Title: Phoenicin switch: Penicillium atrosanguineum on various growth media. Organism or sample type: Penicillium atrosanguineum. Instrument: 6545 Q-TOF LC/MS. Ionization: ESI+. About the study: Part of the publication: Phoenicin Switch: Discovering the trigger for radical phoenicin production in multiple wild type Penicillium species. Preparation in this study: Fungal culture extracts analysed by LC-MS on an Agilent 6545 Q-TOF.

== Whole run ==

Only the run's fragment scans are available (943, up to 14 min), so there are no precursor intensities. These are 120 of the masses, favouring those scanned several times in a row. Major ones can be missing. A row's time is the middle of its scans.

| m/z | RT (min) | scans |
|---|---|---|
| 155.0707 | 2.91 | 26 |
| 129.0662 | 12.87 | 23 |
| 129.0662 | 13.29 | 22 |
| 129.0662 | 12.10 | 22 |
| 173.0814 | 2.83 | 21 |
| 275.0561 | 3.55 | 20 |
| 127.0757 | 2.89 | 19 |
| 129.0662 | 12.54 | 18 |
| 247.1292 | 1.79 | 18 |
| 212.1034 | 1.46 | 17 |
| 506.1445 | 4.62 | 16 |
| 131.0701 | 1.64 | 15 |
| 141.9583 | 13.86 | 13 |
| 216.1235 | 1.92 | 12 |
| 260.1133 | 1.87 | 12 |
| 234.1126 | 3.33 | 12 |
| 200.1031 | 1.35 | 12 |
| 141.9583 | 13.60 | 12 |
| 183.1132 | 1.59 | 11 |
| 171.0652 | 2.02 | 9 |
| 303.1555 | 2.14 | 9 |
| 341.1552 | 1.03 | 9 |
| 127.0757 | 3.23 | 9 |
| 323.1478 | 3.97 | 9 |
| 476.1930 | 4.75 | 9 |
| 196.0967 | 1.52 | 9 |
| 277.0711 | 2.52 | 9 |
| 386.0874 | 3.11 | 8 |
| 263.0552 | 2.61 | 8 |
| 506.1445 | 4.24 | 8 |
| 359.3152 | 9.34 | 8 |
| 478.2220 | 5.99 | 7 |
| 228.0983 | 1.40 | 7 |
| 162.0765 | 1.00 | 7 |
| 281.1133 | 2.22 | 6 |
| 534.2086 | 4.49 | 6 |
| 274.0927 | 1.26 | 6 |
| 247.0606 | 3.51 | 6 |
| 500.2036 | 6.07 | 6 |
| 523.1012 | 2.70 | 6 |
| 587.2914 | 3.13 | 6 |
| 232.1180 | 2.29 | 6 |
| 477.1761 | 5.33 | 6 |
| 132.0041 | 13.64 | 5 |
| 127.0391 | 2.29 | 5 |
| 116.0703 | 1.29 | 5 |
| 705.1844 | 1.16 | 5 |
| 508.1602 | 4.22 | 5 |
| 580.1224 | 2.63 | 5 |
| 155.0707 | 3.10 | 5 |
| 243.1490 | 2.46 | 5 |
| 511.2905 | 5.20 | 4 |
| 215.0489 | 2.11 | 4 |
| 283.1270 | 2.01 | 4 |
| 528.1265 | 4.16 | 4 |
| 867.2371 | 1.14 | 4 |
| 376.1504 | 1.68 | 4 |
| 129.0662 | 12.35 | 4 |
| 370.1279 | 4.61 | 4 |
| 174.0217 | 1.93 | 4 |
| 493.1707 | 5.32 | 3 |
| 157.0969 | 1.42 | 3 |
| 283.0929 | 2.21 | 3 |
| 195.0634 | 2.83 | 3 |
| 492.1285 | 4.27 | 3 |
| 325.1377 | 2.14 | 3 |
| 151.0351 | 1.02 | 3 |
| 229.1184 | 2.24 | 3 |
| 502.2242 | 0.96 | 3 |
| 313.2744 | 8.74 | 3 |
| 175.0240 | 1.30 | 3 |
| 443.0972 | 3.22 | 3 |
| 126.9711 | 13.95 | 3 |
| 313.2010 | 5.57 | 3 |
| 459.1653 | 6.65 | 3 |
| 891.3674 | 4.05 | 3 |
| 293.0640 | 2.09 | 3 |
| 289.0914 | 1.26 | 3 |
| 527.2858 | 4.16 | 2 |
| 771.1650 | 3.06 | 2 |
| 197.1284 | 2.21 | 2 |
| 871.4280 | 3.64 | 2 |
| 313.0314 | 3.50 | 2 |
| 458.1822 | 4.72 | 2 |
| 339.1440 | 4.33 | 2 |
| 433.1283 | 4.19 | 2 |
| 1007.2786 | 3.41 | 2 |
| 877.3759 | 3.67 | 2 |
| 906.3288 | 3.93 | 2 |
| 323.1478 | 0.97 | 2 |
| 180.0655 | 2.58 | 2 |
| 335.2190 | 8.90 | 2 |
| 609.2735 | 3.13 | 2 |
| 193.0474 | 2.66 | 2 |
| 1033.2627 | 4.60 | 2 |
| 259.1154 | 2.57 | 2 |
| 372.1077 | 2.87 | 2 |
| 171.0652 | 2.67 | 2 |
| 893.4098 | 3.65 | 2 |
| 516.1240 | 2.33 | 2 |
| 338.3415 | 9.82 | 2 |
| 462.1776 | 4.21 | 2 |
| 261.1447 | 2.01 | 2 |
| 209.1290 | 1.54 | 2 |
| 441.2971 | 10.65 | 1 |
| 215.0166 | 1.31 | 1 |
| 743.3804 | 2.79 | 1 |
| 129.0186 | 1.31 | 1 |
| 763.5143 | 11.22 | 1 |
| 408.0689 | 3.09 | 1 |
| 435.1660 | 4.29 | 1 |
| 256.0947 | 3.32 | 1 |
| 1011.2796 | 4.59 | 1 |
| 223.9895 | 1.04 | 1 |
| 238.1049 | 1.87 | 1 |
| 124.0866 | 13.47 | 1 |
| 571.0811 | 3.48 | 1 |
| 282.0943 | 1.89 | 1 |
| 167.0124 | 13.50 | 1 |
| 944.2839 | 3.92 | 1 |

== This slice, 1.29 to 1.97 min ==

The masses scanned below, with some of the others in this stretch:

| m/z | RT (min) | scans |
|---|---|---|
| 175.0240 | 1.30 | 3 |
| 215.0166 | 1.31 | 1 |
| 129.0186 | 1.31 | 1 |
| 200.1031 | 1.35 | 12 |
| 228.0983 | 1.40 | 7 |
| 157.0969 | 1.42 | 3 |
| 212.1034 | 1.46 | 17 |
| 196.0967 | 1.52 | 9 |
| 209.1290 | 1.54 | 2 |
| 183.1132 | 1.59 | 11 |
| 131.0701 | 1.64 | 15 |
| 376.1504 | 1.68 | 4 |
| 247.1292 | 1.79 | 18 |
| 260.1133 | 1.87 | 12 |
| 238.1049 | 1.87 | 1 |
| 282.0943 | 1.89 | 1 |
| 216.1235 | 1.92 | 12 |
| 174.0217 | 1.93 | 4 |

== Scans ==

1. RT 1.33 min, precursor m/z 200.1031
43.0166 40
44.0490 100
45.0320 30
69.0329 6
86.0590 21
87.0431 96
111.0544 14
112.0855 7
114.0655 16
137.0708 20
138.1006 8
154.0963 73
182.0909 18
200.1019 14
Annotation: Ion formula probably C8H14N3O3+.
Assigned peaks:
- m/z 200.1019 C8H14N3O3+ (precursor)
- m/z 182.0909 C8H12N3O2+ (H2O lost)
- m/z 154.0963 C7H12N3O+ (CH2O2 lost)
- m/z 137.0708 C7H9N2O+ (CH5NO2 lost)
- m/z 114.0655 C4H8N3O+ (C4H6O2 lost)
- m/z 111.0544 C5H7N2O+ (C3H7NO2 lost)
- m/z 87.0431 C4H7O2+
- m/z 86.0590 C4H8NO+
- m/z 69.0329 C4H5O+
- m/z 44.0490 C2H6N+

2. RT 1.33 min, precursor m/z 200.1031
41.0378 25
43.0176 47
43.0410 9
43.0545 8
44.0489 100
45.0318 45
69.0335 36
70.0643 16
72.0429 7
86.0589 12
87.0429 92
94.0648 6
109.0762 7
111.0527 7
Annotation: Ion formula probably C8H14N3O3+. This scan alone may not settle the call.
Assigned peaks:
- m/z 109.0762 C6H9N2+ (C2H5NO3 lost)
- m/z 94.0648 C6H8N+
- m/z 86.0589 C4H8NO+
- m/z 70.0643 C4H8N+
- m/z 69.0335 C4H5O+
- m/z 44.0489 C2H6N+
- m/z 43.0545 C3H7+
- m/z 43.0176 C2H3O+
- m/z 41.0378 C3H5+

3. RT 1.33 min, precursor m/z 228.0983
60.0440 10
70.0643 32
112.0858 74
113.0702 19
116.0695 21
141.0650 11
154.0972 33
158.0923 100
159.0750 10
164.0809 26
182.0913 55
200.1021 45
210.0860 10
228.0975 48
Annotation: Neutral losses: C2H2O3 to 154.0972. Formula candidates: C9H14N3O4+, score 0.66. The first would be C9H13N3O4 as [M+H]+. Assuming C9H14N3O4+: fragment formulas: 210.0860 C9H12N3O3+, 200.1021 C8H14N3O3+, 182.0913 C8H12N3O2+, 164.0809 C8H10N3O+, 158.0923 C6H12N3O2+, 154.0972 C7H12N3O+, 141.0650 C6H9N2O2+, 116.0695 C5H10NO2+, 113.0702 C5H9N2O+, 112.0858 C5H10N3+, 70.0643 C4H8N+, 60.0440 C2H6NO+. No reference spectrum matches.

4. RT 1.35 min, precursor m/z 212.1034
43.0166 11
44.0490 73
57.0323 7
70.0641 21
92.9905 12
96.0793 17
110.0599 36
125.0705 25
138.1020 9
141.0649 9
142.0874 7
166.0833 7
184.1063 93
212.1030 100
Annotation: Ion C9H14N3O3+, likely [M+H]+ of C9H13N3O3; structure open.
Assigned peaks:
- m/z 212.1030 C9H14N3O3+ (precursor)
- m/z 141.0649 C6H9N2O2+ (C3H5NO lost)
- m/z 138.1020 C7H12N3+ (C2H2O3 lost)
- m/z 125.0705 C6H9N2O+ (C3H5NO2 lost)
- m/z 110.0599 C6H8NO+
- m/z 70.0641 C4H8N+
- m/z 44.0490 C2H6N+

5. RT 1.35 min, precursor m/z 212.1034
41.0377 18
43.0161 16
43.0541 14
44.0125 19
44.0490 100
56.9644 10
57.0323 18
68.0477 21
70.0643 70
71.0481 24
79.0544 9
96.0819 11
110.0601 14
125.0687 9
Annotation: Ion formula probably C9H14N3O3+.
Assigned peaks:
- m/z 110.0601 C6H8NO+
- m/z 79.0544 C6H7+
- m/z 71.0481 C4H7O+
- m/z 70.0643 C4H8N+
- m/z 44.0490 C2H6N+
- m/z 44.0125 CH2NO+
- m/z 43.0541 C3H7+
- m/z 41.0377 C3H5+

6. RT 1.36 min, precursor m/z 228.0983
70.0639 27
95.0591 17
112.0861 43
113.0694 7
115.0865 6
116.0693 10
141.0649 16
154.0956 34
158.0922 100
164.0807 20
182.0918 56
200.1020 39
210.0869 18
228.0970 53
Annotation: Neutral losses: H2O to 210.0869. Formula candidates: C9H14N3O4+, score 0.62. The first would be C9H13N3O4 as [M+H]+. Assuming C9H14N3O4+: assigned ions: 210.0869 C9H12N3O3+, 200.1020 C8H14N3O3+, 182.0918 C8H12N3O2+, 164.0807 C8H10N3O+, 158.0922 C6H12N3O2+, 141.0649 C6H9N2O2+, 116.0693 C5H10NO2+, 115.0865 C5H11N2O+, 112.0861 C5H10N3+. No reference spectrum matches.

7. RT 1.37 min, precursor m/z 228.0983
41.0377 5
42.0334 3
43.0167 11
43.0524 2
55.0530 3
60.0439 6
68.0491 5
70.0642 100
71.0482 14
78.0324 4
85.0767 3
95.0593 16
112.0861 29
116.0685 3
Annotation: Fragments with one fitting formula: 112.0861 C5H10N3+, 70.0642 C4H8N+, 68.0491 C4H6N+, 60.0439 C2H6NO+, 41.0377 C3H5+. Commonly read as 70.0642 (proline immonium), though other structures fit. Formula candidates: C9H14N3O4+, score 0.09. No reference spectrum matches.

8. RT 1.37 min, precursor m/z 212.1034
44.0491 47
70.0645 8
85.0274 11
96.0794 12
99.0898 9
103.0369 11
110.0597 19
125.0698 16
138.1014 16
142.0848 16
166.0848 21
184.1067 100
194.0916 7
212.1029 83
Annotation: Ion C9H14N3O3+, likely [M+H]+ of C9H13N3O3; structure open.
Assigned peaks:
- m/z 212.1029 C9H14N3O3+ (precursor)
- m/z 194.0916 C9H12N3O2+ (H2O lost)
- m/z 184.1067 C8H14N3O2+ (CO lost)
- m/z 138.1014 C7H12N3+ (C2H2O3 lost)
- m/z 125.0698 C6H9N2O+ (C3H5NO2 lost)
- m/z 110.0597 C6H8NO+
- m/z 85.0274 C4H5O2+
- m/z 70.0645 C4H8N+
- m/z 44.0491 C2H6N+

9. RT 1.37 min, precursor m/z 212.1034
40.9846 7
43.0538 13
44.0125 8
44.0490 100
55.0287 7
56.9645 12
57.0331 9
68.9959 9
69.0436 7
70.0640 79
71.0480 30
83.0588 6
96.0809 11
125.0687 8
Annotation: Ion formula probably C9H14N3O3+.
Assigned peaks:
- m/z 96.0809 C6H10N+
- m/z 70.0640 C4H8N+
- m/z 69.0436 C3H5N2+
- m/z 57.0331 C3H5O+
- m/z 55.0287 C2H3N2+
- m/z 44.0490 C2H6N+
- m/z 44.0125 CH2NO+
- m/z 43.0538 C3H7+

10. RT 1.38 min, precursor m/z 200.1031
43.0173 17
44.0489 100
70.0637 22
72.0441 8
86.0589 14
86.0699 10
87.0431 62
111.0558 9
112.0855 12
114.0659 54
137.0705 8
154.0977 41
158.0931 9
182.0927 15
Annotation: Ion formula probably C8H14N3O3+.
Assigned peaks:
- m/z 182.0927 C8H12N3O2+ (H2O lost)
- m/z 158.0931 C6H12N3O2+ (C2H2O lost)
- m/z 154.0977 C7H12N3O+ (CH2O2 lost)
- m/z 137.0705 C7H9N2O+ (CH5NO2 lost)
- m/z 114.0659 C4H8N3O+ (C4H6O2 lost)
- m/z 111.0558 C5H7N2O+ (C3H7NO2 lost)
- m/z 87.0431 C4H7O2+
- m/z 86.0589 C4H8NO+
- m/z 72.0441 C3H6NO+
- m/z 44.0489 C2H6N+
- m/z 43.0173 C2H3O+

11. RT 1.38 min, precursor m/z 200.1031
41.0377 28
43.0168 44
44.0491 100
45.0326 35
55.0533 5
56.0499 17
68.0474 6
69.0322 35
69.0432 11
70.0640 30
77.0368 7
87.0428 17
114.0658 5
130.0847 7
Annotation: Ion formula probably C8H14N3O3+. This scan alone may not settle the call.
Assigned peaks:
- m/z 114.0658 C4H8N3O+ (C4H6O2 lost)
- m/z 70.0640 C4H8N+
- m/z 56.0499 C3H6N+
- m/z 55.0533 C4H7+
- m/z 45.0326 C2H5O+
- m/z 44.0491 C2H6N+
- m/z 41.0377 C3H5+

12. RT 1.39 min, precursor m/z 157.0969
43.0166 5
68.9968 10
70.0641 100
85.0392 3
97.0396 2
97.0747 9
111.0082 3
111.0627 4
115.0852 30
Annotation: Ion C7H13N2O2+, likely [M+H]+ of C7H12N2O2; structure open. This scan alone may not settle the call.
Chance of each structure for C7H12N2O2 [M+H]+:
- CC(=O)NC1CCCNC1=O (30%)
- other (70%)
Assigned peaks:
- m/z 70.0641 C4H8N+ (C3H5NO2 lost)
- m/z 68.9968 C3HO2+ (C4H12N2 lost)

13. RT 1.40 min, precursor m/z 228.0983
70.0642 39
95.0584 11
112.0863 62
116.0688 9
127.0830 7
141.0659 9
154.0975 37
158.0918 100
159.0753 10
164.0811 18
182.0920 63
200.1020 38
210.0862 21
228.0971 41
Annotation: Neutral losses: C2H2O3 to 154.0975. Formula candidates: C9H14N3O4+, score 0.68. The first would be C9H13N3O4 as [M+H]+. Assuming C9H14N3O4+: fragments: 210.0862 C9H12N3O3+, 200.1020 C8H14N3O3+, 182.0920 C8H12N3O2+, 164.0811 C8H10N3O+, 159.0753 C6H11N2O3+, 158.0918 C6H12N3O2+, 154.0975 C7H12N3O+, 141.0659 C6H9N2O2+, 112.0863 C5H10N3+, 70.0642 C4H8N+. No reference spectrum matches.

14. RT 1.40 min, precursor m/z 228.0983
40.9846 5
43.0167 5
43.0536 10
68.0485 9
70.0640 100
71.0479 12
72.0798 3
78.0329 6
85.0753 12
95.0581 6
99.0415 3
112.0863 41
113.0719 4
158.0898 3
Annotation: Fragments with one fitting formula: 112.0863 C5H10N3+, 85.0753 C4H9N2+, 70.0640 C4H8N+, 43.0536 C3H7+. Commonly read as 70.0640 (proline immonium), though other structures fit. Formula candidates: C9H14N3O4+, score 0.09. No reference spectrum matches.

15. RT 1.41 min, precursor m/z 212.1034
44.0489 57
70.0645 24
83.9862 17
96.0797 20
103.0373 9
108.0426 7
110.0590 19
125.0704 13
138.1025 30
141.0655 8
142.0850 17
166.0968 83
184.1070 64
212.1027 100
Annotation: Ion C9H14N3O3+, likely [M+H]+ of C9H13N3O3; structure open.
Assigned peaks:
- m/z 212.1027 C9H14N3O3+ (precursor)
- m/z 184.1070 C8H14N3O2+ (CO lost)
- m/z 166.0968 C8H12N3O+ (CH2O2 lost)
- m/z 142.0850 C7H12NO2+ (C2H2N2O lost)
- m/z 141.0655 C6H9N2O2+ (C3H5NO lost)
- m/z 138.1025 C7H12N3+ (C2H2O3 lost)
- m/z 125.0704 C6H9N2O+ (C3H5NO2 lost)
- m/z 110.0590 C6H8NO+
- m/z 96.0797 C6H10N+
- m/z 70.0645 C4H8N+
- m/z 44.0489 C2H6N+

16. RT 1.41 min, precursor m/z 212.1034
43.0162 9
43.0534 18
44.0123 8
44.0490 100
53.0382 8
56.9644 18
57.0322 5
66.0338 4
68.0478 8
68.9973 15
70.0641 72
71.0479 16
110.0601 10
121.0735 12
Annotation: Ion formula probably C9H14N3O3+.
Assigned peaks:
- m/z 110.0601 C6H8NO+
- m/z 70.0641 C4H8N+
- m/z 68.9973 C3HO2+
- m/z 66.0338 C4H4N+
- m/z 53.0382 C4H5+
- m/z 44.0490 C2H6N+
- m/z 44.0123 CH2NO+
- m/z 43.0534 C3H7+

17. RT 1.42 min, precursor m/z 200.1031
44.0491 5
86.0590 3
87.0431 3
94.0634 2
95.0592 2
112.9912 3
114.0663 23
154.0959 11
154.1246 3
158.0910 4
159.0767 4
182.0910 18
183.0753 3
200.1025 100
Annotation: Ion C8H14N3O3+, likely [M+H]+ of C8H13N3O3; structure open.
Chance of each structure for C8H13N3O3 [M+H]+:
- 4-(2-imino-3-methyl-5-oxoimidazolidin-1-yl)butanoic acid, CN1CC(=O)N(CCCC(=O)O)C1=N (18%)
- CN1CC(=O)NC1=NCCCC(=O)O (in silico) (3%)
- other (79%)
Assigned peaks:
- m/z 200.1025 C8H14N3O3+ (precursor)
- m/z 183.0753 C8H11N2O3+ (NH3 lost)
- m/z 182.0910 C8H12N3O2+ (H2O lost)
- m/z 159.0767 C6H11N2O3+ (C2H3N lost)
- m/z 114.0663 C4H8N3O+ (C4H6O2 lost)
- m/z 95.0592 C5H7N2+
- m/z 87.0431 C4H7O2+
- m/z 86.0590 C4H8NO+
- m/z 44.0491 C2H6N+

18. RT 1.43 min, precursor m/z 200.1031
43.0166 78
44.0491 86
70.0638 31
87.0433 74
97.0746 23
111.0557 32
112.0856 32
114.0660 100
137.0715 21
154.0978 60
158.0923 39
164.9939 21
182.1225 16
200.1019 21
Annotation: Ion formula probably C8H14N3O3+.
Assigned peaks:
- m/z 200.1019 C8H14N3O3+ (precursor)
- m/z 158.0923 C6H12N3O2+ (C2H2O lost)
- m/z 154.0978 C7H12N3O+ (CH2O2 lost)
- m/z 137.0715 C7H9N2O+ (CH5NO2 lost)
- m/z 114.0660 C4H8N3O+ (C4H6O2 lost)
- m/z 111.0557 C5H7N2O+ (C3H7NO2 lost)
- m/z 87.0433 C4H7O2+
- m/z 44.0491 C2H6N+

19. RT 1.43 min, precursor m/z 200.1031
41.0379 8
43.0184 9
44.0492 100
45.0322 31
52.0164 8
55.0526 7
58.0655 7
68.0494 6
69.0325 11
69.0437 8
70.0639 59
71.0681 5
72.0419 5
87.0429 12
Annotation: Ion formula probably C8H14N3O3+. This scan alone may not settle the call.
Assigned peaks:
- m/z 69.0437 C3H5N2+
- m/z 69.0325 C4H5O+
- m/z 68.0494 C4H6N+
- m/z 58.0655 C3H8N+
- m/z 44.0492 C2H6N+
- m/z 43.0184 C2H3O+
- m/z 41.0379 C3H5+

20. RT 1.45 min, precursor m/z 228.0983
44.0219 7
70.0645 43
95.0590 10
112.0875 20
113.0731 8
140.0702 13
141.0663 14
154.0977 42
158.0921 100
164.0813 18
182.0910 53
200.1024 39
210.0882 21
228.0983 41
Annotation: Neutral losses: H2O to 210.0882, C2H2O3 to 154.0977. Formula candidates: C9H14N3O4+, score 0.72. The first would be C9H13N3O4 as [M+H]+. Assuming C9H14N3O4+: assigned product ions: 210.0882 C9H12N3O3+, 200.1024 C8H14N3O3+, 182.0910 C8H12N3O2+, 164.0813 C8H10N3O+, 158.0921 C6H12N3O2+, 154.0977 C7H12N3O+, 141.0663 C6H9N2O2+, 140.0702 C7H10NO2+, 112.0875 C5H10N3+, 70.0645 C4H8N+. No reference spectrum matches.

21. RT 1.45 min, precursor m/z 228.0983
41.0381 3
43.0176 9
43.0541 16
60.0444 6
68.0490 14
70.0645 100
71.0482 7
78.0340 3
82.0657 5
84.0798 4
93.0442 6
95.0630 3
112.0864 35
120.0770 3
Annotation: Fragments with one fitting formula: 93.0442 C5H5N2+, 70.0645 C4H8N+, 68.0490 C4H6N+, 60.0444 C2H6NO+, 43.0541 C3H7+, 43.0176 C2H3O+. Commonly read as 70.0645 (proline immonium), though other structures fit. Formula candidates: C9H14N3O4+, score 0.10. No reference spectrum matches.

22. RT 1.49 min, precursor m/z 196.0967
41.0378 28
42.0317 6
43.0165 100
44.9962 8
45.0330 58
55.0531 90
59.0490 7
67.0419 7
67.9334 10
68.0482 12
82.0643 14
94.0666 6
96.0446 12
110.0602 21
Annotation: Composition C10H14NO3+; not identified further.
Assigned peaks:
- m/z 110.0602 C6H8NO+ (C4H6O2 lost)
- m/z 96.0446 C5H6NO+
- m/z 82.0643 C5H8N+
- m/z 59.0490 C3H7O+
- m/z 55.0531 C4H7+
- m/z 45.0330 C2H5O+
- m/z 44.9962 CHO2+
- m/z 41.0378 C3H5+

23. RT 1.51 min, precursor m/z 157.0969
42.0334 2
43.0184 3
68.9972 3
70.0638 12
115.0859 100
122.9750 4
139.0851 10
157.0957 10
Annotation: Ion C7H13N2O2+, likely [M+H]+ of C7H12N2O2; structure open.
Chance of each structure for C7H12N2O2 [M+H]+:
- CC(=O)NC1CCCNC1=O (33%)
- other (67%)
Assigned peaks:
- m/z 157.0957 C7H13N2O2+ (precursor)
- m/z 115.0859 C5H11N2O+ (C2H2O lost)

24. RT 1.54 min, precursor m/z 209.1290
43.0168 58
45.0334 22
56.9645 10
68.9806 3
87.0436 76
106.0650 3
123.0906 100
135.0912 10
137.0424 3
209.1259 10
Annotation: Composition C11H17N2O2+; not identified further.
Chance of each structure for C11H17N2O2 [M]+:
- CC(=O)OCC[n+]1ccc(N(C)C)cc1 (in silico) (13%)
- CN(C)c1cc[n+](CCCC(=O)O)cc1 (in silico) (3%)
- other (84%)
Assigned peaks:
- m/z 209.1259 C11H17N2O2+ (precursor)
- m/z 135.0912 C8H11N2+ (C3H6O2 lost)
- m/z 123.0906 C7H11N2+ (C4H6O2 lost)
- m/z 87.0436 C4H7O2+
- m/z 45.0334 C2H5O+
- m/z 43.0168 C2H3O+

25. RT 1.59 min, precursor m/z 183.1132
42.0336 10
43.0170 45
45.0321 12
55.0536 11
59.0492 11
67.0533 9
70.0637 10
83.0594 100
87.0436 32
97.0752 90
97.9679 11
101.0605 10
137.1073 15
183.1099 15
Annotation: Ion formula probably C9H15N2O2+.
Assigned peaks:
- m/z 137.1073 C8H13N2+ (CH2O2 lost)
- m/z 101.0605 C5H9O2+ (C4H6N2 lost)
- m/z 97.0752 C5H9N2+ (C4H6O2 lost)
- m/z 87.0436 C4H7O2+ (C5H8N2 lost)
- m/z 83.0594 C4H7N2+
- m/z 67.0533 C5H7+
- m/z 59.0492 C3H7O+
- m/z 55.0536 C4H7+
- m/z 43.0170 C2H3O+
- m/z 42.0336 C2H4N+

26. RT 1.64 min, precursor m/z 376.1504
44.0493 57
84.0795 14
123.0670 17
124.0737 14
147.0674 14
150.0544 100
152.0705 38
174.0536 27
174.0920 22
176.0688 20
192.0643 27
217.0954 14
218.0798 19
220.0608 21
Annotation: Fragments with one fitting formula: 44.0493 C2H6N+. Formula candidates: C18H22N3O6+, score 0.14. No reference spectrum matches.

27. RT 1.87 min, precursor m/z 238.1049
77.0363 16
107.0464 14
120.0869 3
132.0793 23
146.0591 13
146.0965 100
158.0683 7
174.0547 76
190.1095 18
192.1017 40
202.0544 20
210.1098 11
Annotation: Ion C12H16NO4+, likely [M+H]+ of C12H15NO4; structure open. This scan alone may not settle the call.
Assigned peaks:
- m/z 192.1017 C11H14NO2+ (CH2O2 lost)
- m/z 174.0547 C10H8NO2+
- m/z 146.0965 C10H12N+ (C2H4O4 lost)
- m/z 146.0591 C9H8NO+ (C3H8O3 lost)

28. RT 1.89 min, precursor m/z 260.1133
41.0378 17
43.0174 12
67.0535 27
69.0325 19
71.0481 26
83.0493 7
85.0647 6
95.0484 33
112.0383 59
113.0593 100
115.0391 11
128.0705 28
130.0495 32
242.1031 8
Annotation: Ion formula probably C11H18NO6+.
Assigned peaks:
- m/z 242.1031 C11H16NO5+ (H2O lost)
- m/z 130.0495 C5H8NO3+
- m/z 128.0705 C6H10NO2+
- m/z 115.0391 C5H7O3+
- m/z 113.0593 C6H9O2+
- m/z 112.0383 C5H6NO2+
- m/z 95.0484 C6H7O+
- m/z 85.0647 C5H9O+
- m/z 83.0493 C5H7O+
- m/z 71.0481 C4H7O+
- m/z 69.0325 C4H5O+
- m/z 67.0535 C5H7+
- m/z 43.0174 C2H3O+
- m/z 41.0378 C3H5+

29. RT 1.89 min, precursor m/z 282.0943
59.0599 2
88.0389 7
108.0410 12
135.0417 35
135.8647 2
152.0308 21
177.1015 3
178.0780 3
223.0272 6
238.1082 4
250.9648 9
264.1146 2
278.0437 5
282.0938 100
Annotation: Ion formula probably C11H17NNaO6+. Another ion of the same compound would help confirm this.
Assigned peaks:
- m/z 282.0938 C11H17NNaO6+ (precursor)
- m/z 152.0308 C5H7NNaO3+
- m/z 135.0417 C6H8NaO2+
- m/z 108.0410 C4H7NNaO+
- m/z 88.0389 C3H6NO2+

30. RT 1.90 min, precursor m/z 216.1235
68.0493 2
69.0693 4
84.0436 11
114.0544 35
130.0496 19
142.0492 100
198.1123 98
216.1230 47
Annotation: Ion C10H18NO4+, likely [M+H]+ of C10H17NO4; structure open.
Chance of each structure for C10H17NO4 [M+H]+:
- CC(C)(O)CCN1C(=O)CCC1C(=O)O (24%)
- 1-(5-hydroxypentyl)-5-oxopyrrolidine-2-carboxylic acid, O=C(O)C1CCC(=O)N1CCCCCO (6%)
- other (70%)
Assigned peaks:
- m/z 216.1230 C10H18NO4+ (precursor)
- m/z 198.1123 C10H16NO3+ (H2O lost)
- m/z 142.0492 C6H8NO3+ (C4H10O lost)
- m/z 130.0496 C5H8NO3+ (C5H10O lost)
- m/z 114.0544 C5H8NO2+
- m/z 84.0436 C4H6NO+

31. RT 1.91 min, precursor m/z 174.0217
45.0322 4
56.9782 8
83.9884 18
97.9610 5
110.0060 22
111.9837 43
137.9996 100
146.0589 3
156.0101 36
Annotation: [M+H]+ of C6H7NO3S, probably 2-(1-hydroxyethyl)-1,3-thiazole-4-carboxylic acid, CC(O)c1nc(C(=O)O)cs1. Class: Azoles.
Chance of each structure for C6H7NO3S [M+H]+:
- 2-(1-hydroxyethyl)-1,3-thiazole-4-carboxylic acid, CC(O)c1nc(C(=O)O)cs1 (77%)
- other (23%)
Assigned peaks:
- m/z 156.0101 C6H6NO2S+ (H2O lost)
- m/z 137.9996 C6H4NOS+ (2 H2O lost)
- m/z 110.0060 C5H4NS+ (CH2O2 + H2O lost)
- m/z 56.9782 C2HS+

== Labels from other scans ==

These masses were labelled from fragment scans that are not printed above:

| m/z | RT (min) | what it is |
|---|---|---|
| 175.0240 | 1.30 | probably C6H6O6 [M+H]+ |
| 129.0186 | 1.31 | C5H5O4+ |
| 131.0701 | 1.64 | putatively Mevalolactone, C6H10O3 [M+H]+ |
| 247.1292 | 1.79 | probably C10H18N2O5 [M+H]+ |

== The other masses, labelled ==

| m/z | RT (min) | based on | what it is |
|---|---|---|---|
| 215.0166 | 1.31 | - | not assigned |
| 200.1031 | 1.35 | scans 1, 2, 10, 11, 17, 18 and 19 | probably C8H13N3O3 [M+H]+ |
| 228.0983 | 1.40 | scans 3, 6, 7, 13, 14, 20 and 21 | not assigned |
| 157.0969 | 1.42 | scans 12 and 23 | probably C7H12N2O2 [M+H]+ |
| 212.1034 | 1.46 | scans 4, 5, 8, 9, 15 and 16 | probably C9H13N3O3 [M+H]+ |
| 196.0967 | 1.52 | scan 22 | C10H14NO3+ |
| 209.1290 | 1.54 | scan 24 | C11H17N2O2+ |
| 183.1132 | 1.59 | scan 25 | tentatively C9H15N2O2+ |
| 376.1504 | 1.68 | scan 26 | not assigned |
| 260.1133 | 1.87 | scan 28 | tentatively C11H18NO6+ |
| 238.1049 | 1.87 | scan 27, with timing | probably C12H15NO4 [M+H]+, though it may just be [M+Na]+ of the molecule that gives 216.1235 (C10H17NO4) |
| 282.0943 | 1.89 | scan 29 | tentatively C11H17NNaO6+ |
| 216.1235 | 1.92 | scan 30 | probably C10H17NO4 [M+H]+ |
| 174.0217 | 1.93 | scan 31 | likely 2-(1-hydroxyethyl)-1,3-thiazole-4-carboxylic acid, C6H7NO3S [M+H]+ |